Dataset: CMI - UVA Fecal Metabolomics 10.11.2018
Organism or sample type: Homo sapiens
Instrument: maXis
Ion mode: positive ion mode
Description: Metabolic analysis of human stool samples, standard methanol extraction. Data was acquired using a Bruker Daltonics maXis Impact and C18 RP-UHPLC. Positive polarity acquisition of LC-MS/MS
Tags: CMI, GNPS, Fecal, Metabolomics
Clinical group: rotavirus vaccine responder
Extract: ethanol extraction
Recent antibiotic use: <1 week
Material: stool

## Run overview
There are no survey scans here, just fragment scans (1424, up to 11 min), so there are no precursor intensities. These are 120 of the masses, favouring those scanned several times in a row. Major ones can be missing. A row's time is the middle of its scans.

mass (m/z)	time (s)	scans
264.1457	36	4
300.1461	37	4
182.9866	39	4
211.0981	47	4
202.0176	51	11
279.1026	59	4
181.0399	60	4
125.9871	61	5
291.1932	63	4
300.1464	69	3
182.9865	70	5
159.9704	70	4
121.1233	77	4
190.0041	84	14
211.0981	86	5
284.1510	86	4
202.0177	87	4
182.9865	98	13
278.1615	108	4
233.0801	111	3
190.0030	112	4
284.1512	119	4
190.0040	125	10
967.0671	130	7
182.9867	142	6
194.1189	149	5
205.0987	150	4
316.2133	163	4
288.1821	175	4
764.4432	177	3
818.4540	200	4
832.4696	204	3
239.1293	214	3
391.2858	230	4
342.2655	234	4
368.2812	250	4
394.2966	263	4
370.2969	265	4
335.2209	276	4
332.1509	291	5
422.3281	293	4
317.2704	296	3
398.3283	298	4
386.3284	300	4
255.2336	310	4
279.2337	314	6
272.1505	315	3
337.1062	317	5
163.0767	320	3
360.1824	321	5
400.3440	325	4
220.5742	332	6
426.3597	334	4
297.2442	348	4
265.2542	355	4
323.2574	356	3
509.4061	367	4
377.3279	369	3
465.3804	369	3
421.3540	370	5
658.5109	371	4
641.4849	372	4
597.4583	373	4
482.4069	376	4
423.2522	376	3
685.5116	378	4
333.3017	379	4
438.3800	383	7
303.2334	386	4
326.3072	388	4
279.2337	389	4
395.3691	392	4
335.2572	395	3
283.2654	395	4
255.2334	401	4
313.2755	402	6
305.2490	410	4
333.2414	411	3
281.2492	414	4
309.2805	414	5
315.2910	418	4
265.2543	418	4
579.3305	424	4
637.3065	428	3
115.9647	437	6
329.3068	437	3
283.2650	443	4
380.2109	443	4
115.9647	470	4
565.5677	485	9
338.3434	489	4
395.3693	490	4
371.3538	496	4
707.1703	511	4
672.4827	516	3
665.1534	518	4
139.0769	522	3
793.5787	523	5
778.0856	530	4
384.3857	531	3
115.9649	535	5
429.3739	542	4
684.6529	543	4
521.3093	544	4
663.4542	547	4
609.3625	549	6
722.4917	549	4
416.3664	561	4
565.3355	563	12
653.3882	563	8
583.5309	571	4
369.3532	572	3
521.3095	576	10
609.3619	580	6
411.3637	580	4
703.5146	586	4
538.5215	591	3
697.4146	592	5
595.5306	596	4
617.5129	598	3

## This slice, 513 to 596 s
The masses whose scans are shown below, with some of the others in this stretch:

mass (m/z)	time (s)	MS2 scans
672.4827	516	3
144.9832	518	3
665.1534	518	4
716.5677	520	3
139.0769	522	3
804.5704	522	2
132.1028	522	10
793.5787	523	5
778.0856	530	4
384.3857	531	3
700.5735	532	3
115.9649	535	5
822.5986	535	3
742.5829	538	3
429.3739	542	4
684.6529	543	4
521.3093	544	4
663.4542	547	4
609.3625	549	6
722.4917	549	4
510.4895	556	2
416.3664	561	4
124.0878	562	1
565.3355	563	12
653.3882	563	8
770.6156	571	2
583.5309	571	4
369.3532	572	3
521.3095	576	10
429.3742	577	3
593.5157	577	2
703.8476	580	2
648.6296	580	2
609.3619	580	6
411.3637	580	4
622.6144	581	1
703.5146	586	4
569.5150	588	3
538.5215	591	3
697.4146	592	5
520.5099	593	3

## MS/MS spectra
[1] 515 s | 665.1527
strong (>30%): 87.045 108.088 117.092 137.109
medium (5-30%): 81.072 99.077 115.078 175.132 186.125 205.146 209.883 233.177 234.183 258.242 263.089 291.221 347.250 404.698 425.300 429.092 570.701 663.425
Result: Low-mass fragments fit 137.109 C8H13N2+, 87.045 C4H7O2+, 81.072 C6H9+. No confident formula. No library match.

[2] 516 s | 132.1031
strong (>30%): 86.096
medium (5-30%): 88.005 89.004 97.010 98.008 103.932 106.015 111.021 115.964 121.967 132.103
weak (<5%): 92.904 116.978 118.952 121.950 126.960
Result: Tentatively Leucine, CC(C)CC(N)C(=O)O or a related isomer (C6H13NO2, [M+H]+). Confidence 0.54. Likely class: Carboxylic acids and derivatives. This scan alone may not settle the call.
Peak formulas, by exact mass: 86.096 C5H12N+ | 132.103 C6H14NO2+ precursor

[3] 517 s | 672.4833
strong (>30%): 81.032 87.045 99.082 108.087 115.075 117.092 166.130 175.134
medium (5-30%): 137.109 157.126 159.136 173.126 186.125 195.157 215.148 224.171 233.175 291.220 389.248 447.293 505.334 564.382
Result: Low-mass fragments fit 137.109 C8H13N2+, 99.082 C6H11O+, 87.045 C4H7O2+. No confident formula. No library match.

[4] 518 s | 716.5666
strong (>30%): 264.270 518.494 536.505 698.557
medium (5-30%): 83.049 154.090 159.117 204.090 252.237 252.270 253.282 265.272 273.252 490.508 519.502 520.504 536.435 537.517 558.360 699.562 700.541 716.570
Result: Tentative: HexCer 34:1;O3 (C40H77NO9, [M+H]+).
Peak formulas, by exact mass: 252.270 C17H34N+ | 264.270 C18H34N+ | 520.504 C38H64+• | 536.505 C34H66NO3+ | 698.557 C40H76NO8+ | 716.570 C40H78NO9+ precursor

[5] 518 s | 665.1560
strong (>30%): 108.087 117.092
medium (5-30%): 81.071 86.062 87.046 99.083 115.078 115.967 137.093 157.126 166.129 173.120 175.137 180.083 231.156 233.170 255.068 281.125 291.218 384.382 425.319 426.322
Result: Low-mass fragments fit 87.046 C4H7O2+, 86.062 C4H8NO+, 81.071 C6H9+. No confident formula. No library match.

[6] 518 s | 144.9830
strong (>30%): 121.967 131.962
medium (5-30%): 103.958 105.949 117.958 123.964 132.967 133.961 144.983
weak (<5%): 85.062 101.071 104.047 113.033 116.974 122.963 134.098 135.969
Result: Reads as inorganic or metal-containing ion. Confidence 0.80.

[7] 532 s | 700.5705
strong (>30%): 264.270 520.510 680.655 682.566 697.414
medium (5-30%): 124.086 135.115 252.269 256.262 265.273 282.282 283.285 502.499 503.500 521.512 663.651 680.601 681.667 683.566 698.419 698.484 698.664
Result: Ion formula probably C40H79NO6P+. Confidence 0.79.
Peak formulas, by exact mass: 252.269 C17H34N+ | 264.270 C18H34N+ | 282.282 C18H36NO+ | 502.499 C34H64NO+ | 520.510 C34H66NO2+ | 521.512 C38H65+

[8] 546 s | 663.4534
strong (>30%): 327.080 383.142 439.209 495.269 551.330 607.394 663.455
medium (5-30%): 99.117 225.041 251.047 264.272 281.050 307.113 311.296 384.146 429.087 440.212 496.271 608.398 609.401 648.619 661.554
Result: Formula C42H63O4P, ion [M+H]+. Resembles Tris(2,4-di-tert-butylphenyl)phosphate (c1cc(OP(=O)(Oc2ccc(C(C)(C)C)cc2C(C)(C)C)Oc2ccc(C(C)(C)C)cc2C(C)(C)C)c(C(C)(C)C)cc1C(C)(C)C) but not peak for peak; possibly an isomer.
Peak formulas, by exact mass: 327.080 C18H16O4P+ | 383.142 C22H24O4P+ | 439.209 C26H32O4P+ | 495.269 C30H40O4P+ | 551.330 C34H48O4P+ | 607.394 C38H56O4P+ | 663.455 C42H64O4P+ precursor

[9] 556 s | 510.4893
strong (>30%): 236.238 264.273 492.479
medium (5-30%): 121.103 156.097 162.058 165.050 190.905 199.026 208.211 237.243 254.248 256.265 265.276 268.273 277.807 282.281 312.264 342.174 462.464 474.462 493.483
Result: Level 3: Cer 32:1;O2 | C32H63NO3 | [M+H]+.
Peak formulas, by exact mass: 236.238 C16H30N+ | 254.248 C16H32NO+ | 256.265 C16H34NO+ | 282.281 C18H36NO+ | 492.479 C32H62NO2+

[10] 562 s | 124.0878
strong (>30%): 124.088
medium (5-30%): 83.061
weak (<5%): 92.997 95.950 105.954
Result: The ion is C6H10N3+. Confidence 0.98.
Peak formulas, by exact mass: 83.061 C4H7N2+ | 124.088 C6H10N3+ precursor

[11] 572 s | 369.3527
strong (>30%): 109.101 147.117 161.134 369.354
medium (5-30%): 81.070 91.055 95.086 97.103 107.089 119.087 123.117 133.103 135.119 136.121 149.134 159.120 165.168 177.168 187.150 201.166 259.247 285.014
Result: The ion is C27H45+. Confidence 0.99.
Peak formulas, by exact mass: 81.070 C6H9+ | 91.055 C7H7+ | 95.086 C7H11+ | 97.103 C7H13+ | 109.101 C8H13+ | 119.087 C9H11+ | 123.117 C9H15+ | 133.103 C10H13+ | 135.119 C10H15+ | 147.117 C11H15+ | 149.134 C11H17+ | 161.134 C12H17+ | 187.150 C14H19+ | 201.166 C15H21+ | 369.354 C27H45+ precursor

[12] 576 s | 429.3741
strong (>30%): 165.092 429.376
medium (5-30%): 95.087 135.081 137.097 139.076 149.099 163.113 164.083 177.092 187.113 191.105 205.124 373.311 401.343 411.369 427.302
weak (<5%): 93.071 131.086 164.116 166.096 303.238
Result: The ion is C29H49O2+. Confidence 0.98.
Chance of each structure for C29H48O2 [M+H]+: Cc1c(C)c2c(c(C)c1O)CCC(C)(C=CCC(C)CCCC(C)CCCC(C)C)O2, p=26% | not listed, p=74%
Peak formulas, by exact mass: 93.071 C7H9+ | 95.087 C7H11+ | 131.086 C10H11+ | 135.081 C9H11O+ | 137.097 C9H13O+ | 139.076 C8H11O2+ | 163.113 C11H15O+ | 165.092 C10H13O2+ | 177.092 C11H13O2+ | 187.113 C13H15O+ | 205.124 C13H17O2+ | 373.311 C25H41O2+ | 401.343 C27H45O2+ | 429.376 C29H49O2+ precursor

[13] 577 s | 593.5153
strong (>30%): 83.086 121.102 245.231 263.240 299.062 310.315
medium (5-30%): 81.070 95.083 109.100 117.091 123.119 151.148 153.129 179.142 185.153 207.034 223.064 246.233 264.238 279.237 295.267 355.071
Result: Ion formula probably C37H69O5+. This scan alone may not settle the call. Some main peaks are unassigned, so the spectrum may be mixed.

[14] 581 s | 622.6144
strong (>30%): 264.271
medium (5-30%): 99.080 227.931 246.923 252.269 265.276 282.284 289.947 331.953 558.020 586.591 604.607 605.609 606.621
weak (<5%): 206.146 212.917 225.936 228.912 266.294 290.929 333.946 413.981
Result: Lipid: Cer 18:1;O2/22:0 (C40H79NO3, [M+H]+). Double-bond positions are not determined.
Peak formulas, by exact mass: 99.080 C6H11O+ | 252.269 C17H34N+ | 264.271 C18H34N+ | 604.607 C40H78NO2+

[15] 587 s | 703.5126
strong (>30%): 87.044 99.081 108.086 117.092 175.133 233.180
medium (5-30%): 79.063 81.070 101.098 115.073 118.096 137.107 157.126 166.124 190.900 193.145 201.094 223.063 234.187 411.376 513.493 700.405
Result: Low-mass fragments fit 117.092 C6H13O2+, 101.098 C6H13O+, 87.044 C4H7O2+, 81.070 C6H9+. No confident formula. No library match.

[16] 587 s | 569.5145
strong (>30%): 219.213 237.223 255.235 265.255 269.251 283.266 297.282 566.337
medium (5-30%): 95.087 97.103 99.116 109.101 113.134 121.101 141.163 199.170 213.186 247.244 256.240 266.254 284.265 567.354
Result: Likely formula C35H68O5 ([M+H]+, ion C35H69O5+). Confidence 0.96.
Peak formulas, by exact mass: 95.087 C7H11+ | 97.103 C7H13+ | 99.116 C7H15+ | 109.101 C8H13+ | 113.134 C8H17+ | 121.101 C9H13+ | 199.170 C12H23O2+ | 213.186 C13H25O2+ | 219.213 C16H27+ | 237.223 C16H29O+ | 247.244 C18H31+ | 255.235 C16H31O2+ | 265.255 C18H33O+ | 269.251 C17H33O2+ | 283.266 C18H35O2+ | 297.282 C19H37O2+

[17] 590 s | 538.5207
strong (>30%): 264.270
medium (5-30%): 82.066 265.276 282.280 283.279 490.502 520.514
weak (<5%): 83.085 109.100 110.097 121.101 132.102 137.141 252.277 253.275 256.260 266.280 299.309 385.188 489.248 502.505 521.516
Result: Fragments are those of a ceramide. Mass fits Cer 18:1;O2/16:0, C34H67NO3, as [M+H]+.
Peak formulas, by exact mass: 82.066 C5H8N+ | 121.101 C9H13+ | 264.270 C18H34N+ | 282.280 C18H36NO+ | 490.502 C33H64NO+ | 520.514 C34H66NO2+

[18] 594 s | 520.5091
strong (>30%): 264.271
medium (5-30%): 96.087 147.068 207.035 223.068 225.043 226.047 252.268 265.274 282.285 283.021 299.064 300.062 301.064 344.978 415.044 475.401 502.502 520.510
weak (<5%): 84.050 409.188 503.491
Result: Elutes with scan 17, and the two masses fit one molecule, C34H67NO3, as [M+H]+ there and [M+H-H2O]+ here. That would make the ion C34H66NO2+.
Peak formulas, by exact mass: 264.271 C18H34N+ | 502.502 C34H64NO+ | 520.510 C34H66NO2+ precursor

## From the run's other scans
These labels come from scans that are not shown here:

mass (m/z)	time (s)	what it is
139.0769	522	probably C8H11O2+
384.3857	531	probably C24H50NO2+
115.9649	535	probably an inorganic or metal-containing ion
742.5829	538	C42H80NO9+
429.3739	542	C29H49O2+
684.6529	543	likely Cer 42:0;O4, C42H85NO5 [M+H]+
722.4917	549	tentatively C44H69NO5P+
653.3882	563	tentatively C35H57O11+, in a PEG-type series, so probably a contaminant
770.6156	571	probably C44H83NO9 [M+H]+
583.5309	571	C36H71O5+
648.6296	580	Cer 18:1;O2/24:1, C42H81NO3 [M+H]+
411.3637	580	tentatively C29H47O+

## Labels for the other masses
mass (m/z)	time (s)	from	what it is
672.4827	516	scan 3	unassigned
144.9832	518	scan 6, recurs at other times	probably an inorganic or metal-containing ion (perhaps background, or a peak's tail)
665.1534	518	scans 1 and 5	unassigned
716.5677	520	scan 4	tentatively HexCer 34:1;O3 or an isomer, C40H77NO9 [M+H]+
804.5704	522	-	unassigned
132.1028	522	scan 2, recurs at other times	tentatively Leucine or an isomer, C6H13NO2 [M+H]+ (perhaps background, or a peak's tail)
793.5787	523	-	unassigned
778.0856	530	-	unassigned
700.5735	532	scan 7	tentatively C40H79NO6P+
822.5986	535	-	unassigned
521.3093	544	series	likely an ethoxylated polymer, in a series 44.026 Da apart in neutral mass
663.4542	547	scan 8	tentatively Tris(2,4-di-tert-butylphenyl)phosphate or an isomer, C42H63O4P [M+H]+, usually a lab contaminant
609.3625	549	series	likely an ethoxylated polymer, in a series 44.026 Da apart in neutral mass
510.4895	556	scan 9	Cer 32:1;O2, C32H63NO3 [M+H]+
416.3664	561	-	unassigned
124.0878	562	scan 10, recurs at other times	C6H10N3+ (perhaps background, or a peak's tail)
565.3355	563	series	likely an ethoxylated polymer, in a series 44.026 Da apart in neutral mass
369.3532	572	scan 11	C27H45+
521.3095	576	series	likely an ethoxylated polymer, in a series 44.026 Da apart in neutral mass
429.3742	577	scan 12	C29H49O2+
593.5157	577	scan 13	tentatively C37H69O5+ (the spectrum may be mixed)
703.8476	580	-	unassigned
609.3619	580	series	likely an ethoxylated polymer, in a series 44.026 Da apart in neutral mass
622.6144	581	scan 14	Cer 18:1;O2/22:0, C40H79NO3 [M+H]+
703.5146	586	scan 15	unassigned
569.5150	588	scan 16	probably C35H68O5 [M+H]+
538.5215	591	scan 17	Cer 18:1;O2/16:0, C34H67NO3 [M+H]+
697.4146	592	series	likely an ethoxylated polymer, in a series 44.026 Da apart in neutral mass
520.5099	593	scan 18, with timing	probably [M+H-H2O]+ of the molecule that gives 538.5215 (Cer 18:1;O2/16:0)

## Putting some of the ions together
- At 591 s, 2 masses probably come from one molecule, Cer 18:1;O2/16:0 (C34H67NO3): 538.5215 [M+H]+ and 520.5099 [M+H-H2O]+.